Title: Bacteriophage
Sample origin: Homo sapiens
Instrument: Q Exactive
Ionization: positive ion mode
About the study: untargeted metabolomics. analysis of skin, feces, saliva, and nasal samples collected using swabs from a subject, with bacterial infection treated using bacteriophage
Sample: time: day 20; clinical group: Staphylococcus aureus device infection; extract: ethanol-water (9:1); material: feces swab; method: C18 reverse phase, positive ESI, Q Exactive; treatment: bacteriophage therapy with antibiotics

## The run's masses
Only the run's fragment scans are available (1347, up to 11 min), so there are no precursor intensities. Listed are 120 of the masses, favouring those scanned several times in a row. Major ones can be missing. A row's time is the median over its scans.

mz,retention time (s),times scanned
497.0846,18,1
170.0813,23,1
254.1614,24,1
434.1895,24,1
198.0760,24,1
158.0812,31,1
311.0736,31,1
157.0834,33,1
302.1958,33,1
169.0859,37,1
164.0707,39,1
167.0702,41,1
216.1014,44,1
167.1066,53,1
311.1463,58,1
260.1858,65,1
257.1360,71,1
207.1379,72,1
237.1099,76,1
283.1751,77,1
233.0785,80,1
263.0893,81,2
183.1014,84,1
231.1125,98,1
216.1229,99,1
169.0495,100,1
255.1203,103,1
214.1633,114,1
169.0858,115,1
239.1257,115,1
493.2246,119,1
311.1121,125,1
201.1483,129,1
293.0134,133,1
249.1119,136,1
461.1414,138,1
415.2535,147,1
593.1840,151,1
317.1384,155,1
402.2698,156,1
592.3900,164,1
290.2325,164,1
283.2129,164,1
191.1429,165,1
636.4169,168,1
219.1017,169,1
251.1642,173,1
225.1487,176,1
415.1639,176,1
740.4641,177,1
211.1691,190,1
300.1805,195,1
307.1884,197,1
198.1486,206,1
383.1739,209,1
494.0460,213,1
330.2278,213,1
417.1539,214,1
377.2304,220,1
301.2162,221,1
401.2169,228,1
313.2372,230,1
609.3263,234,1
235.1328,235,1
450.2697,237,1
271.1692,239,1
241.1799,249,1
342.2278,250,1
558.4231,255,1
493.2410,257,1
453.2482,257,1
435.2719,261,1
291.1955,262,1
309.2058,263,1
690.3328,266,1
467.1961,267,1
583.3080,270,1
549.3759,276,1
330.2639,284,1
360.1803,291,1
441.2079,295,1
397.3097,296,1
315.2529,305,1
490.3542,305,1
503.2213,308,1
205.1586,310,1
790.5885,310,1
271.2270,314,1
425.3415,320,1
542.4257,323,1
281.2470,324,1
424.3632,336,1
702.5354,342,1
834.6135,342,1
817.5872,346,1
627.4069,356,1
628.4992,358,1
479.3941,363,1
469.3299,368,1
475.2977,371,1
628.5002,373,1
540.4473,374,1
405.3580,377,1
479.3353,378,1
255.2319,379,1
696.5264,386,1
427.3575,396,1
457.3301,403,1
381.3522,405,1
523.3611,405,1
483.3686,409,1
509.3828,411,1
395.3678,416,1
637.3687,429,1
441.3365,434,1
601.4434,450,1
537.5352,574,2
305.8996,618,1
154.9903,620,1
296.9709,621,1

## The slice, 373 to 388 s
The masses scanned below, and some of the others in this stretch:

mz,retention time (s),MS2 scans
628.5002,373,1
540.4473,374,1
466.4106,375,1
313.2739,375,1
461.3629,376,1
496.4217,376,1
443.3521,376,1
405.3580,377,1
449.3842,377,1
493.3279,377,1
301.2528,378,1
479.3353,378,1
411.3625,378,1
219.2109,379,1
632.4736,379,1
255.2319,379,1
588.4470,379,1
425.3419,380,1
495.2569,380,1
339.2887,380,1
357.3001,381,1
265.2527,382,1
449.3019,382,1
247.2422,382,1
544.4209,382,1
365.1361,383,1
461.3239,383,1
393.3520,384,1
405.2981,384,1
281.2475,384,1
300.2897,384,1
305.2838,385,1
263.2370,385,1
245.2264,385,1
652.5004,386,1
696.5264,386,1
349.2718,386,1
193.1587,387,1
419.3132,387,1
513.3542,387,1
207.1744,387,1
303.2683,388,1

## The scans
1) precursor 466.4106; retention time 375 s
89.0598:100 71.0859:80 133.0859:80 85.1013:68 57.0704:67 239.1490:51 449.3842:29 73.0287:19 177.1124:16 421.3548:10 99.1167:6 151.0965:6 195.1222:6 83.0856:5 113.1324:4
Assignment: Tentatively CCCCCCCCCCCCCCCOCCOCCOCCOCCOCCO or a related isomer (C25H52O6, [M+NH4]+). Estimated probability 0.55. Likely class: Organooxygen compounds.
Peak assignments: 57.0704: C4H9+ | 71.0859: C5H11+ | 73.0287: C3H5O2+ | 83.0856: C6H11+ | 85.1013: C6H13+ | 99.1167: C7H15+ | 113.1324: C8H17+ | 151.0965: C6H15O4+ | 195.1222: C8H19O5+ | 239.1490: C10H23O6+ | 449.3842: C25H53O6+

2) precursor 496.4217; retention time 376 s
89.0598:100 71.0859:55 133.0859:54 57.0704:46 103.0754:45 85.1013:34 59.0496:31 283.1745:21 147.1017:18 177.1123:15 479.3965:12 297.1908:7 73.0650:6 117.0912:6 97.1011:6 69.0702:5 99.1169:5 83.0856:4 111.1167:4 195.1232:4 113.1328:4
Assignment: C26H58NO7+; most likely C26H54O7 as [M+NH4]+. No structure assigned. Estimated probability 0.76.
Candidates for C26H54O7 [M+NH4]+, with the chance of each: 3,6,9,12,15,18-Hexaoxadotriacontan-1-ol, CCCCCCCCCCCCCCOCCOCCOCCOCCOCCOCCO (6%) | CCCCCCCCCCCCCOCCOCCOCCOCCOCCOCCOC (4%) | not listed (90%)
Peak assignments: 57.0704: C4H9+ | 59.0496: C3H7O+ | 69.0702: C5H9+ | 71.0859: C5H11+ | 73.0650: C4H9O+ | 83.0856: C6H11+ | 85.1013: C6H13+ | 97.1011: C7H13+ | 99.1169: C7H15+ | 103.0754: C5H11O2+ | 111.1167: C8H15+ | 113.1328: C8H17+ | 117.0912: C6H13O2+ | 147.1017: C7H15O3+ | 195.1232: C8H19O5+ | 283.1745: C12H27O7+ | 297.1908: C13H29O7+

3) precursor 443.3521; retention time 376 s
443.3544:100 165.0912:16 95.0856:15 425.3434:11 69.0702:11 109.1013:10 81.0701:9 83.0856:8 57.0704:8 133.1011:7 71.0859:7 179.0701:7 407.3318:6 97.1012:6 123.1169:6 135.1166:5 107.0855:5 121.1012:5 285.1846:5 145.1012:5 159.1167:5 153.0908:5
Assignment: Ion formula C29H47O3+; adduct and structure open. A better scan would help confirm this. Estimated probability 0.97.
Peak assignments: 57.0704: C4H9+ | 69.0702: C5H9+ | 71.0859: C5H11+ | 81.0701: C6H9+ | 83.0856: C6H11+ | 95.0856: C7H11+ | 97.1012: C7H13+ | 107.0855: C8H11+ | 109.1013: C8H13+ | 121.1012: C9H13+ | 123.1169: C9H15+ | 133.1011: C10H13+ | 135.1166: C10H15+ | 145.1012: C11H13+ | 153.0908: C9H13O2+ | 159.1167: C12H15+ | 165.0912: C10H13O2+ | 179.0701: C10H11O3+ | 285.1846: C19H25O2+ | 407.3318: C29H43O+ | 443.3544: C29H47O3+ (precursor)

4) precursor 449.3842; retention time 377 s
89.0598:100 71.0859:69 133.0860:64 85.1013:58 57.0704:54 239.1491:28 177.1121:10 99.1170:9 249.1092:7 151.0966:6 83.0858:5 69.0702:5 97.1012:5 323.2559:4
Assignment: Elutes with scan 1, and the two masses fit one molecule, C25H52O6, as [M+NH4]+ there and [M+H]+ here. Tentatively CCCCCCCCCCCCCCCOCCOCCOCCOCCOCCO or a related isomer (C25H52O6, [M+H]+). Estimated probability 0.62.
Peak assignments: 57.0704: C4H9+ | 69.0702: C5H9+ | 71.0859: C5H11+ | 83.0858: C6H11+ | 85.1013: C6H13+ | 97.1012: C7H13+ | 99.1170: C7H15+ | 151.0966: C6H15O4+ | 239.1491: C10H23O6+

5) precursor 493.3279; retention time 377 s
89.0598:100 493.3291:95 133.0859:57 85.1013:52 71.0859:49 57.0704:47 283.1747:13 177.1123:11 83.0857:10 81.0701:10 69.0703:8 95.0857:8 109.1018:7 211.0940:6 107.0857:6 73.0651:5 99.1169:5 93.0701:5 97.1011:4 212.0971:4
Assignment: By mass alone: 133.0859 C6H13O3+, 107.0857 C8H11+, 95.0857 C7H11+, 89.0598 C4H9O2+, 85.1013 C6H13+, 83.0857 C6H11+, 81.0701 C6H9+, 73.0651 C4H9O+, 71.0859 C5H11+, 69.0703 C5H9+. Formula candidates: C25H50O7P+ 0.28. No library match.

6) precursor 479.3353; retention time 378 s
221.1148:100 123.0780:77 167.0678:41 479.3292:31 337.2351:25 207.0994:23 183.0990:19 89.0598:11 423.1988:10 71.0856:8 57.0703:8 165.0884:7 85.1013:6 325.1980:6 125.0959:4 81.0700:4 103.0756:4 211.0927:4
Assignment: C26H48NaO6+; most likely C26H48O6 as [M+Na]+. No structure assigned. A better scan would help confirm this. Estimated probability 0.72.
Peak assignments: 57.0703: C4H9+ | 71.0856: C5H11+ | 81.0700: C6H9+ | 85.1013: C6H13+ | 103.0756: C5H11O2+ | 123.0780: C6H12NaO+ | 125.0959: C8H13O+ | 165.0884: C8H14NaO2+ | 167.0678: C7H12NaO3+ | 183.0990: C8H16NaO3+ | 207.0994: C10H16NaO3+ | 221.1148: C11H18NaO3+ | 325.1980: C16H30NaO5+ | 337.2351: C18H34NaO4+ | 479.3292: C26H48NaO6+ (precursor)

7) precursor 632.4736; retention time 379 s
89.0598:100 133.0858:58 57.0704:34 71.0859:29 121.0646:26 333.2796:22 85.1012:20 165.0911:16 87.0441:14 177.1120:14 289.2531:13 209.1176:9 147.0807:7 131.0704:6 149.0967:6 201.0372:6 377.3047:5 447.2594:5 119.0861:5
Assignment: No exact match. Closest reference: Nonoxynol-9, CCCCCCCCCc1ccc(OCCOCCOCCOCCOCCOCCOCCOCCOCCO)cc1 ([M+NH4]+ 634.4525), shifted by -1.9793 (+CH2 -O). 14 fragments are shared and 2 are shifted. That gives C34H62O9 ([M+NH4]+). The scaffold is a hypothesis.
Peak assignments: 57.0704: C4H9+ | 71.0859: C5H11+ | 85.1012: C6H13+ | 87.0441: C4H7O2+ | 119.0861: C9H11+ | 121.0646: C8H9O+ | 131.0704: C6H11O3+ | 147.0807: C10H11O+ | 149.0967: C10H13O+ | 165.0911: C10H13O2+ | 209.1176: C12H17O3+ | 289.2531: C20H33O+ | 333.2796: C22H37O2+

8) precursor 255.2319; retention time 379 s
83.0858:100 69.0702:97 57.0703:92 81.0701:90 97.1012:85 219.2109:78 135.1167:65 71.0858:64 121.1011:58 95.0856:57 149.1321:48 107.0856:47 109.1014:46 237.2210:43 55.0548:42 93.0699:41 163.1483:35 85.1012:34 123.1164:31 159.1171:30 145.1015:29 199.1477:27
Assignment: Ion formula C16H31O2+; adduct and structure open. Estimated probability 1.00.
Peak assignments: 55.0548: C4H7+ | 57.0703: C4H9+ | 69.0702: C5H9+ | 71.0858: C5H11+ | 81.0701: C6H9+ | 83.0858: C6H11+ | 85.1012: C6H13+ | 93.0699: C7H9+ | 95.0856: C7H11+ | 97.1012: C7H13+ | 107.0856: C8H11+ | 109.1014: C8H13+ | 121.1011: C9H13+ | 123.1164: C9H15+ | 135.1167: C10H15+ | 219.2109: C16H27+ | 237.2210: C16H29O+

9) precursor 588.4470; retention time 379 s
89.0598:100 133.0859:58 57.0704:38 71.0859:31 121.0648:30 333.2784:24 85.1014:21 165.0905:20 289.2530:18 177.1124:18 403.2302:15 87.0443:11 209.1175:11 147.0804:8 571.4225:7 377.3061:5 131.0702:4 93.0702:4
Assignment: Tentatively CCCCCCCCCCCCc1ccc(OCCOCCOCCOCCOCCOCCOCCO)cc1 or a related isomer (C32H58O8, [M+NH4]+). Estimated probability 0.52.
Candidates for C32H58O8 [M+NH4]+, with the chance of each: CCCCCCCCCCCCc1ccc(OCCOCCOCCOCCOCCOCCOCCO)cc1 (9%) | CCCCCCCCCCC(C)c1ccc(OCCOCCOCCOCCOCCOCCOCCO)cc1 (in silico) (3%) | not listed (88%)
Peak assignments: 57.0704: C4H9+ | 71.0859: C5H11+ | 85.1014: C6H13+ | 87.0443: C4H7O2+ | 93.0702: C7H9+ | 121.0648: C8H9O+ | 131.0702: C6H11O3+ | 147.0804: C10H11O+ | 165.0905: C10H13O2+ | 209.1175: C12H17O3+ | 289.2530: C20H33O+

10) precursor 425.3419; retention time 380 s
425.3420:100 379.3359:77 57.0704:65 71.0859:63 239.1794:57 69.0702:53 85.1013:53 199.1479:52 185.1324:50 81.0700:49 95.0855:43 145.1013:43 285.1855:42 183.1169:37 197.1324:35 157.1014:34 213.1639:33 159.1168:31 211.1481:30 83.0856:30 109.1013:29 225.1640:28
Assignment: Ion formula C29H45O2+; adduct and structure open. Estimated probability 0.93.
Peak assignments: 57.0704: C4H9+ | 69.0702: C5H9+ | 71.0859: C5H11+ | 81.0700: C6H9+ | 83.0856: C6H11+ | 85.1013: C6H13+ | 95.0855: C7H11+ | 109.1013: C8H13+ | 145.1013: C11H13+ | 157.1014: C12H13+ | 159.1168: C12H15+ | 183.1169: C14H15+ | 185.1324: C14H17+ | 197.1324: C15H17+ | 199.1479: C15H19+ | 211.1481: C16H19+ | 213.1639: C16H21+ | 225.1640: C17H21+ | 239.1794: C18H23+ | 285.1855: C19H25O2+ | 379.3359: C28H43+ | 425.3420: C29H45O2+ (precursor)

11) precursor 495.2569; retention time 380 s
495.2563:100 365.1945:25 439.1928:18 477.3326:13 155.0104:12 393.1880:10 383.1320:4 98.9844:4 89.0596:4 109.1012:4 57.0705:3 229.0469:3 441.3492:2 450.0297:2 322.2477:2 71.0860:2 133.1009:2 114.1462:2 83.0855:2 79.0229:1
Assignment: C24H40NaO9+; most likely C24H40O9 as [M+Na]+. No structure assigned. Another ion of the same compound would help confirm this. Estimated probability 0.75.
Peak assignments: 57.0705: C4H9+ | 71.0860: C5H11+ | 83.0855: C6H11+ | 89.0596: C4H9O2+ | 109.1012: C8H13+ | 133.1009: C10H13+ | 365.1945: C18H30NaO6+ | 383.1320: C16H24NaO9+ | 393.1880: C19H30NaO7+ | 439.1928: C20H32NaO9+ | 495.2563: C24H40NaO9+ (precursor)

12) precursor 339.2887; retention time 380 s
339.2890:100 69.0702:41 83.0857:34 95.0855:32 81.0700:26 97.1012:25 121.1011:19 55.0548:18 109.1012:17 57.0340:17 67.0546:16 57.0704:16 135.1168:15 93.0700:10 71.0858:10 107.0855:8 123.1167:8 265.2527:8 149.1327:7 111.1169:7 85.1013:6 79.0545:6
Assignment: Ion formula C21H39O3+; adduct and structure open. Estimated probability 1.00.
Peak assignments: 55.0548: C4H7+ | 57.0340: C3H5O+ | 57.0704: C4H9+ | 67.0546: C5H7+ | 69.0702: C5H9+ | 71.0858: C5H11+ | 79.0545: C6H7+ | 81.0700: C6H9+ | 83.0857: C6H11+ | 85.1013: C6H13+ | 93.0700: C7H9+ | 95.0855: C7H11+ | 97.1012: C7H13+ | 107.0855: C8H11+ | 109.1012: C8H13+ | 111.1169: C8H15+ | 121.1011: C9H13+ | 123.1167: C9H15+ | 135.1168: C10H15+ | 149.1327: C11H17+ | 265.2527: C18H33O+ | 339.2890: C21H39O3+ (precursor)

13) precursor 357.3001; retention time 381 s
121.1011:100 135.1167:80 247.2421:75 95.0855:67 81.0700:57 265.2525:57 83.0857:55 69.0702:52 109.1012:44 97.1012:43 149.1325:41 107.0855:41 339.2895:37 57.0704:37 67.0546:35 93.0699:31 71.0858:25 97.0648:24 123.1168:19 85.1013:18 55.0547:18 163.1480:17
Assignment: A weak lead: MG 18:1, C21H40O4, [M+H]+. Estimated probability 0.51.
Peak assignments: 55.0547: C4H7+ | 57.0704: C4H9+ | 67.0546: C5H7+ | 69.0702: C5H9+ | 71.0858: C5H11+ | 81.0700: C6H9+ | 83.0857: C6H11+ | 85.1013: C6H13+ | 93.0699: C7H9+ | 95.0855: C7H11+ | 97.0648: C6H9O+ | 97.1012: C7H13+ | 107.0855: C8H11+ | 109.1012: C8H13+ | 121.1011: C9H13+ | 123.1168: C9H15+ | 135.1167: C10H15+ | 149.1325: C11H17+ | 163.1480: C12H19+ | 247.2421: C18H31+ | 265.2525: C18H33O+ | 339.2895: C21H39O3+

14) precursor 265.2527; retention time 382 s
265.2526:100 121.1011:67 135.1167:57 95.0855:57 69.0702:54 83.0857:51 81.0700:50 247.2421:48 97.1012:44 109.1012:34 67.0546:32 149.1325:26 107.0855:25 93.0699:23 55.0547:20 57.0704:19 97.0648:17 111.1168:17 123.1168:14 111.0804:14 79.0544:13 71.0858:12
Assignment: Ion formula C18H33O+; adduct and structure open. Estimated probability 1.00.
Peak assignments: 55.0547: C4H7+ | 57.0704: C4H9+ | 67.0546: C5H7+ | 69.0702: C5H9+ | 71.0858: C5H11+ | 79.0544: C6H7+ | 81.0700: C6H9+ | 83.0857: C6H11+ | 93.0699: C7H9+ | 95.0855: C7H11+ | 97.0648: C6H9O+ | 97.1012: C7H13+ | 107.0855: C8H11+ | 109.1012: C8H13+ | 111.0804: C7H11O+ | 111.1168: C8H15+ | 121.1011: C9H13+ | 123.1168: C9H15+ | 135.1167: C10H15+ | 149.1325: C11H17+ | 247.2421: C18H31+ | 265.2526: C18H33O+ (precursor)

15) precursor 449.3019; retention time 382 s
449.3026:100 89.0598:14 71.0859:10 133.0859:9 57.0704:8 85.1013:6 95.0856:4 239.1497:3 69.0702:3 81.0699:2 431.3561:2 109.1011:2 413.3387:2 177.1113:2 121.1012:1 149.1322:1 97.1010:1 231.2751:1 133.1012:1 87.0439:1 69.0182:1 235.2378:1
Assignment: Tentative composition C28H42NaO3+. Another ion of the same compound would help confirm this. Estimated probability 0.85.
Peak assignments: 57.0704: C4H9+ | 69.0702: C5H9+ | 71.0859: C5H11+ | 81.0699: C6H9+ | 85.1013: C6H13+ | 87.0439: C4H7O2+ | 95.0856: C7H11+ | 97.1010: C7H13+ | 109.1011: C8H13+ | 121.1012: C9H13+ | 133.1012: C10H13+ | 149.1322: C11H17+ | 449.3026: C28H42NaO3+ (precursor)

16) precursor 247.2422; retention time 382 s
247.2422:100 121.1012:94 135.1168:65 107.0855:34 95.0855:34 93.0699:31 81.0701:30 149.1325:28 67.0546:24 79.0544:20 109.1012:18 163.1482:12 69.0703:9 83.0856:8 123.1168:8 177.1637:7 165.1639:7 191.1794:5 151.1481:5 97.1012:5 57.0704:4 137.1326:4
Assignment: Ion formula C18H31+; adduct and structure open. Estimated probability 1.00.
Peak assignments: 57.0704: C4H9+ | 67.0546: C5H7+ | 69.0703: C5H9+ | 79.0544: C6H7+ | 81.0701: C6H9+ | 83.0856: C6H11+ | 93.0699: C7H9+ | 95.0855: C7H11+ | 97.1012: C7H13+ | 107.0855: C8H11+ | 109.1012: C8H13+ | 121.1012: C9H13+ | 123.1168: C9H15+ | 135.1168: C10H15+ | 137.1326: C10H17+ | 149.1325: C11H17+ | 151.1481: C11H19+ | 163.1482: C12H19+ | 165.1639: C12H21+ | 177.1637: C13H21+ | 191.1794: C14H23+ | 247.2422: C18H31+ (precursor)

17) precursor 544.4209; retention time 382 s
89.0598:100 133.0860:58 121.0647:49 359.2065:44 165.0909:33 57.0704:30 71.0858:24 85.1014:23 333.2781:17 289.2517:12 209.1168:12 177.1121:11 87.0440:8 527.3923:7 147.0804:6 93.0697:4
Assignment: C30H58NO7+; most likely C30H54O7 as [M+NH4]+. No structure assigned. Estimated probability 0.99.
Peak assignments: 57.0704: C4H9+ | 71.0858: C5H11+ | 85.1014: C6H13+ | 87.0440: C4H7O2+ | 93.0697: C7H9+ | 121.0647: C8H9O+ | 147.0804: C10H11O+ | 165.0909: C10H13O2+ | 209.1168: C12H17O3+ | 289.2517: C20H33O+ | 359.2065: C18H31O7+

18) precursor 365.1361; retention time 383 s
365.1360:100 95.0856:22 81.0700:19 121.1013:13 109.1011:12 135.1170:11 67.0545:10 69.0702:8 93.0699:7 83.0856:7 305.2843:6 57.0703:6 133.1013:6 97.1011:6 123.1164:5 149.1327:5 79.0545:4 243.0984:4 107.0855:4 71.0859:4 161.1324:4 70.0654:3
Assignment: By mass alone: 161.1324 C12H17+, 149.1327 C11H17+, 135.1170 C10H15+, 133.1013 C10H13+, 123.1164 C9H15+, 121.1013 C9H13+, 109.1011 C8H13+, 107.0855 C8H11+, 97.1011 C7H13+, 95.0856 C7H11+, 93.0699 C7H9+, 83.0856 C6H11+, 81.0700 C6H9+, 79.0545 C6H7+, 71.0859 C5H11+, 70.0654 C4H8N+, 69.0702 C5H9+, 67.0545 C5H7+, 57.0703 C4H9+. No confident formula. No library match.

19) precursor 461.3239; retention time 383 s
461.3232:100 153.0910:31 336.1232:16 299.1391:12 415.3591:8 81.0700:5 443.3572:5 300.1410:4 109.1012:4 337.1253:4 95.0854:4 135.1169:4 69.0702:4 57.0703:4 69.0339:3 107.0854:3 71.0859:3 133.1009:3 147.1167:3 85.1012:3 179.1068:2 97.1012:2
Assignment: Tentative composition C26H46NaO5+. Another ion of the same compound would help confirm this. Estimated probability 0.62.
Peak assignments: 57.0703: C4H9+ | 69.0339: C4H5O+ | 69.0702: C5H9+ | 71.0859: C5H11+ | 81.0700: C6H9+ | 85.1012: C6H13+ | 95.0854: C7H11+ | 97.1012: C7H13+ | 107.0854: C8H11+ | 109.1012: C8H13+ | 133.1009: C10H13+ | 135.1169: C10H15+ | 147.1167: C11H15+ | 153.0910: C9H13O2+ | 179.1068: C11H15O2+ | 461.3232: C26H46NaO5+ (precursor)

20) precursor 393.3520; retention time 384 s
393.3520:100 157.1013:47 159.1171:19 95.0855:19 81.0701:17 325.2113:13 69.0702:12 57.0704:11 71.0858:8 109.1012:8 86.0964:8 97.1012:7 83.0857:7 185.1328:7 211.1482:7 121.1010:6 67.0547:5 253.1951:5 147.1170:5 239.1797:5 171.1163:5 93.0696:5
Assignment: By mass alone: 159.1171 C12H15+, 157.1013 C12H13+, 147.1170 C11H15+, 121.1010 C9H13+, 109.1012 C8H13+, 97.1012 C7H13+, 95.0855 C7H11+, 93.0696 C7H9+, 86.0964 C5H12N+, 83.0857 C6H11+, 81.0701 C6H9+, 71.0858 C5H11+, 69.0702 C5H9+, 67.0547 C5H7+. No confident formula. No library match.

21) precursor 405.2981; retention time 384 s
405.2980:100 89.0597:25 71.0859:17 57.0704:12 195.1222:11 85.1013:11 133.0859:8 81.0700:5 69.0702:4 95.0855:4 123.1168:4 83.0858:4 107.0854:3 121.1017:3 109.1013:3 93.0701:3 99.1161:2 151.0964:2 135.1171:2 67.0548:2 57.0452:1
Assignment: A weak lead: MG 20:2, C23H42O4, [M+Na]+. Another ion of the same compound would help confirm this. Estimated probability 0.57.
Peak assignments: 57.0704: C4H9+ | 67.0548: C5H7+ | 69.0702: C5H9+ | 71.0859: C5H11+ | 81.0700: C6H9+ | 83.0858: C6H11+ | 85.1013: C6H13+ | 93.0701: C7H9+ | 95.0855: C7H11+ | 99.1161: C7H15+ | 107.0854: C8H11+ | 109.1013: C8H13+ | 121.1017: C9H13+ | 123.1168: C9H15+ | 135.1171: C10H15+ | 151.0964: C6H15O4+ | 405.2980: C23H42NaO4+ (precursor)

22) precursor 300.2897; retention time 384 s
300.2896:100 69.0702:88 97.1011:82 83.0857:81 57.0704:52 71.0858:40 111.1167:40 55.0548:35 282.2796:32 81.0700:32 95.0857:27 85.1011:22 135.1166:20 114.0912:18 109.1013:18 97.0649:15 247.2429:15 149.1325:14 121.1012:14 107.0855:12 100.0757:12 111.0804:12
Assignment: Ion formula C18H38NO2+; adduct and structure open. Estimated probability 1.00.
Peak assignments: 55.0548: C4H7+ | 57.0704: C4H9+ | 69.0702: C5H9+ | 71.0858: C5H11+ | 81.0700: C6H9+ | 83.0857: C6H11+ | 85.1011: C6H13+ | 95.0857: C7H11+ | 97.0649: C6H9O+ | 97.1011: C7H13+ | 100.0757: C5H10NO+ | 107.0855: C8H11+ | 109.1013: C8H13+ | 111.0804: C7H11O+ | 111.1167: C8H15+ | 114.0912: C6H12NO+ | 121.1012: C9H13+ | 135.1166: C10H15+ | 149.1325: C11H17+ | 247.2429: C18H31+ | 282.2796: C18H36NO+ | 300.2896: C18H38NO2+ (precursor)

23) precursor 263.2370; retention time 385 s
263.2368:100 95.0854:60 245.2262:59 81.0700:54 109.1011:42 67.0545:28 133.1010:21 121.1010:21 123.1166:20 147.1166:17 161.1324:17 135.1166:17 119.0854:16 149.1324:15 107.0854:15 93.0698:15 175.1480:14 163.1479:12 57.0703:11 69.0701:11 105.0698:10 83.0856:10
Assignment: Ion formula C18H31O+; adduct and structure open. Estimated probability 1.00. Likely class: Fatty Acyls.
Peak assignments: 57.0703: C4H9+ | 67.0545: C5H7+ | 69.0701: C5H9+ | 81.0700: C6H9+ | 83.0856: C6H11+ | 93.0698: C7H9+ | 95.0854: C7H11+ | 105.0698: C8H9+ | 107.0854: C8H11+ | 109.1011: C8H13+ | 119.0854: C9H11+ | 121.1010: C9H13+ | 123.1166: C9H15+ | 133.1010: C10H13+ | 135.1166: C10H15+ | 147.1166: C11H15+ | 149.1324: C11H17+ | 161.1324: C12H17+ | 163.1479: C12H19+ | 175.1480: C13H19+ | 245.2262: C18H29+ | 263.2368: C18H31O+ (precursor)

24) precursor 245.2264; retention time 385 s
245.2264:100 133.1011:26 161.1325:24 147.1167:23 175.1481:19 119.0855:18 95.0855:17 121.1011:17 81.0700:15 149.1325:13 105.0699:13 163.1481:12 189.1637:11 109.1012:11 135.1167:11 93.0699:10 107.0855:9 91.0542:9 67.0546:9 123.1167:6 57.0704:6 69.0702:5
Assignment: Ion formula C18H29+; adduct and structure open. May be an in-source fragment. Estimated probability 1.00.
Peak assignments: 57.0704: C4H9+ | 67.0546: C5H7+ | 69.0702: C5H9+ | 81.0700: C6H9+ | 91.0542: C7H7+ | 93.0699: C7H9+ | 95.0855: C7H11+ | 105.0699: C8H9+ | 107.0855: C8H11+ | 109.1012: C8H13+ | 119.0855: C9H11+ | 121.1011: C9H13+ | 123.1167: C9H15+ | 133.1011: C10H13+ | 135.1167: C10H15+ | 147.1167: C11H15+ | 149.1325: C11H17+ | 161.1325: C12H17+ | 163.1481: C12H19+ | 175.1481: C13H19+ | 189.1637: C14H21+ | 245.2264: C18H29+ (precursor)

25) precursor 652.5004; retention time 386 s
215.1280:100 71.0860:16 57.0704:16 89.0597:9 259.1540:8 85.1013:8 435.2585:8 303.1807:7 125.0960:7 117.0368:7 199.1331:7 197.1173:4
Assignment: Tentative composition C34H70NO10+. Estimated probability 0.68.
Peak assignments: 57.0704: C4H9+ | 71.0860: C5H11+ | 85.1013: C6H13+ | 125.0960: C8H13O+ | 197.1173: C11H17O3+ | 199.1331: C11H19O3+ | 215.1280: C11H19O4+ | 259.1540: C13H23O5+ | 303.1807: C15H27O6+

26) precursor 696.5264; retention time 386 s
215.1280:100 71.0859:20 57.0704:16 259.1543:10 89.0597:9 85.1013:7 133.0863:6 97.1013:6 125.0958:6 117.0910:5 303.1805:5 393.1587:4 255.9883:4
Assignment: C36H74NO11+; most likely C36H70O11 as [M+NH4]+. No structure assigned. Estimated probability 0.78.
Candidates for C36H70O11 [M+NH4]+, with the chance of each: CCCCCCCCCCCCCOCCOCCOCCOCCOCCOCCOCCOC(=O)CCCCCCCC(=O)O (in silico) (12%) | not listed (88%)
Peak assignments: 57.0704: C4H9+ | 71.0859: C5H11+ | 85.1013: C6H13+ | 89.0597: C4H9O2+ | 97.1013: C7H13+ | 117.0910: C6H13O2+ | 125.0958: C8H13O+ | 133.0863: C6H13O3+ | 215.1280: C11H19O4+ | 259.1543: C13H23O5+ | 303.1805: C15H27O6+

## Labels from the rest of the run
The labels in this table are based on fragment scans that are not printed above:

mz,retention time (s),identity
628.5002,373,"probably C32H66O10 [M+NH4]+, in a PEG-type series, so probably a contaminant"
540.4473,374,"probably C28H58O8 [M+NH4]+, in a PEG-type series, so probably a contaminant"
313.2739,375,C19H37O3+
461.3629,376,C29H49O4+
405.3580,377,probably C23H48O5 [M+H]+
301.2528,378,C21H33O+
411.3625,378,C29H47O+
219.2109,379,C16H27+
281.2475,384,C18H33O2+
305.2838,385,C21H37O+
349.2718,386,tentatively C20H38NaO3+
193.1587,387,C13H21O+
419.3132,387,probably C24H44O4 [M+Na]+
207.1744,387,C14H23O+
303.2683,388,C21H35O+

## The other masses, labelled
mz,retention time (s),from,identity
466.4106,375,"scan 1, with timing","probably [M+NH4]+ of the molecule that gives 449.3842 (tentatively CCCCCCCCCCCCCCCOCCOCCOCCOCCOCCO or an isomer), usually a lab contaminant"
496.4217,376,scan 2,"probably C26H54O7 [M+NH4]+, in a PEG-type series, so probably a contaminant"
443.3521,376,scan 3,probably C29H47O3+
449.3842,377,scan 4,"tentatively CCCCCCCCCCCCCCCOCCOCCOCCOCCOCCO or an isomer, C25H52O6 [M+H]+, usually a lab contaminant"
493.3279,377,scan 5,unassigned
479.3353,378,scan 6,probably C26H48O6 [M+Na]+
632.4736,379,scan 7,probably C34H62O9 [M+NH4]+
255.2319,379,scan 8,C16H31O2+
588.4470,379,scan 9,"tentatively CCCCCCCCCCCCc1ccc(OCCOCCOCCOCCOCCOCCOCCO)cc1 or an isomer, C32H58O8 [M+NH4]+, usually a lab contaminant"
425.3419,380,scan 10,C29H45O2+
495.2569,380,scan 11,probably C24H40O9 [M+Na]+
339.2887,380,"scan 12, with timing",probably [M+H-H2O]+ of the molecule that gives 357.3001 (tentatively MG 18:1)
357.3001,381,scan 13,"tentatively MG 18:1, C21H40O4 [M+H]+"
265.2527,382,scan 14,C18H33O+
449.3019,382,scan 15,tentatively C28H42NaO3+
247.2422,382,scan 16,C18H31+
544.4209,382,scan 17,probably C30H54O7 [M+NH4]+
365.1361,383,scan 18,unassigned
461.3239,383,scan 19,tentatively C26H46NaO5+
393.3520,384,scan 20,unassigned
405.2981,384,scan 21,"tentatively MG 20:2, C23H42O4 [M+Na]+"
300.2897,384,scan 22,C18H38NO2+
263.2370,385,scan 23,C18H31O+
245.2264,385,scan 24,C18H29+
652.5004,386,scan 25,tentatively C34H70NO10+
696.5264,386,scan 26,probably C36H70O11 [M+NH4]+
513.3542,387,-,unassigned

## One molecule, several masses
- At 377 s, 2 masses probably come from one molecule, tentatively CCCCCCCCCCCCCCCOCCOCCOCCOCCOCCO or an isomer (C25H52O6), usually a lab contaminant: 449.3842 [M+H]+ and 466.4106 [M+NH4]+.
- At 381 s, 2 masses probably come from one molecule, tentatively MG 18:1 (C21H40O4): 357.3001 [M+H]+ and 339.2887 [M+H-H2O]+.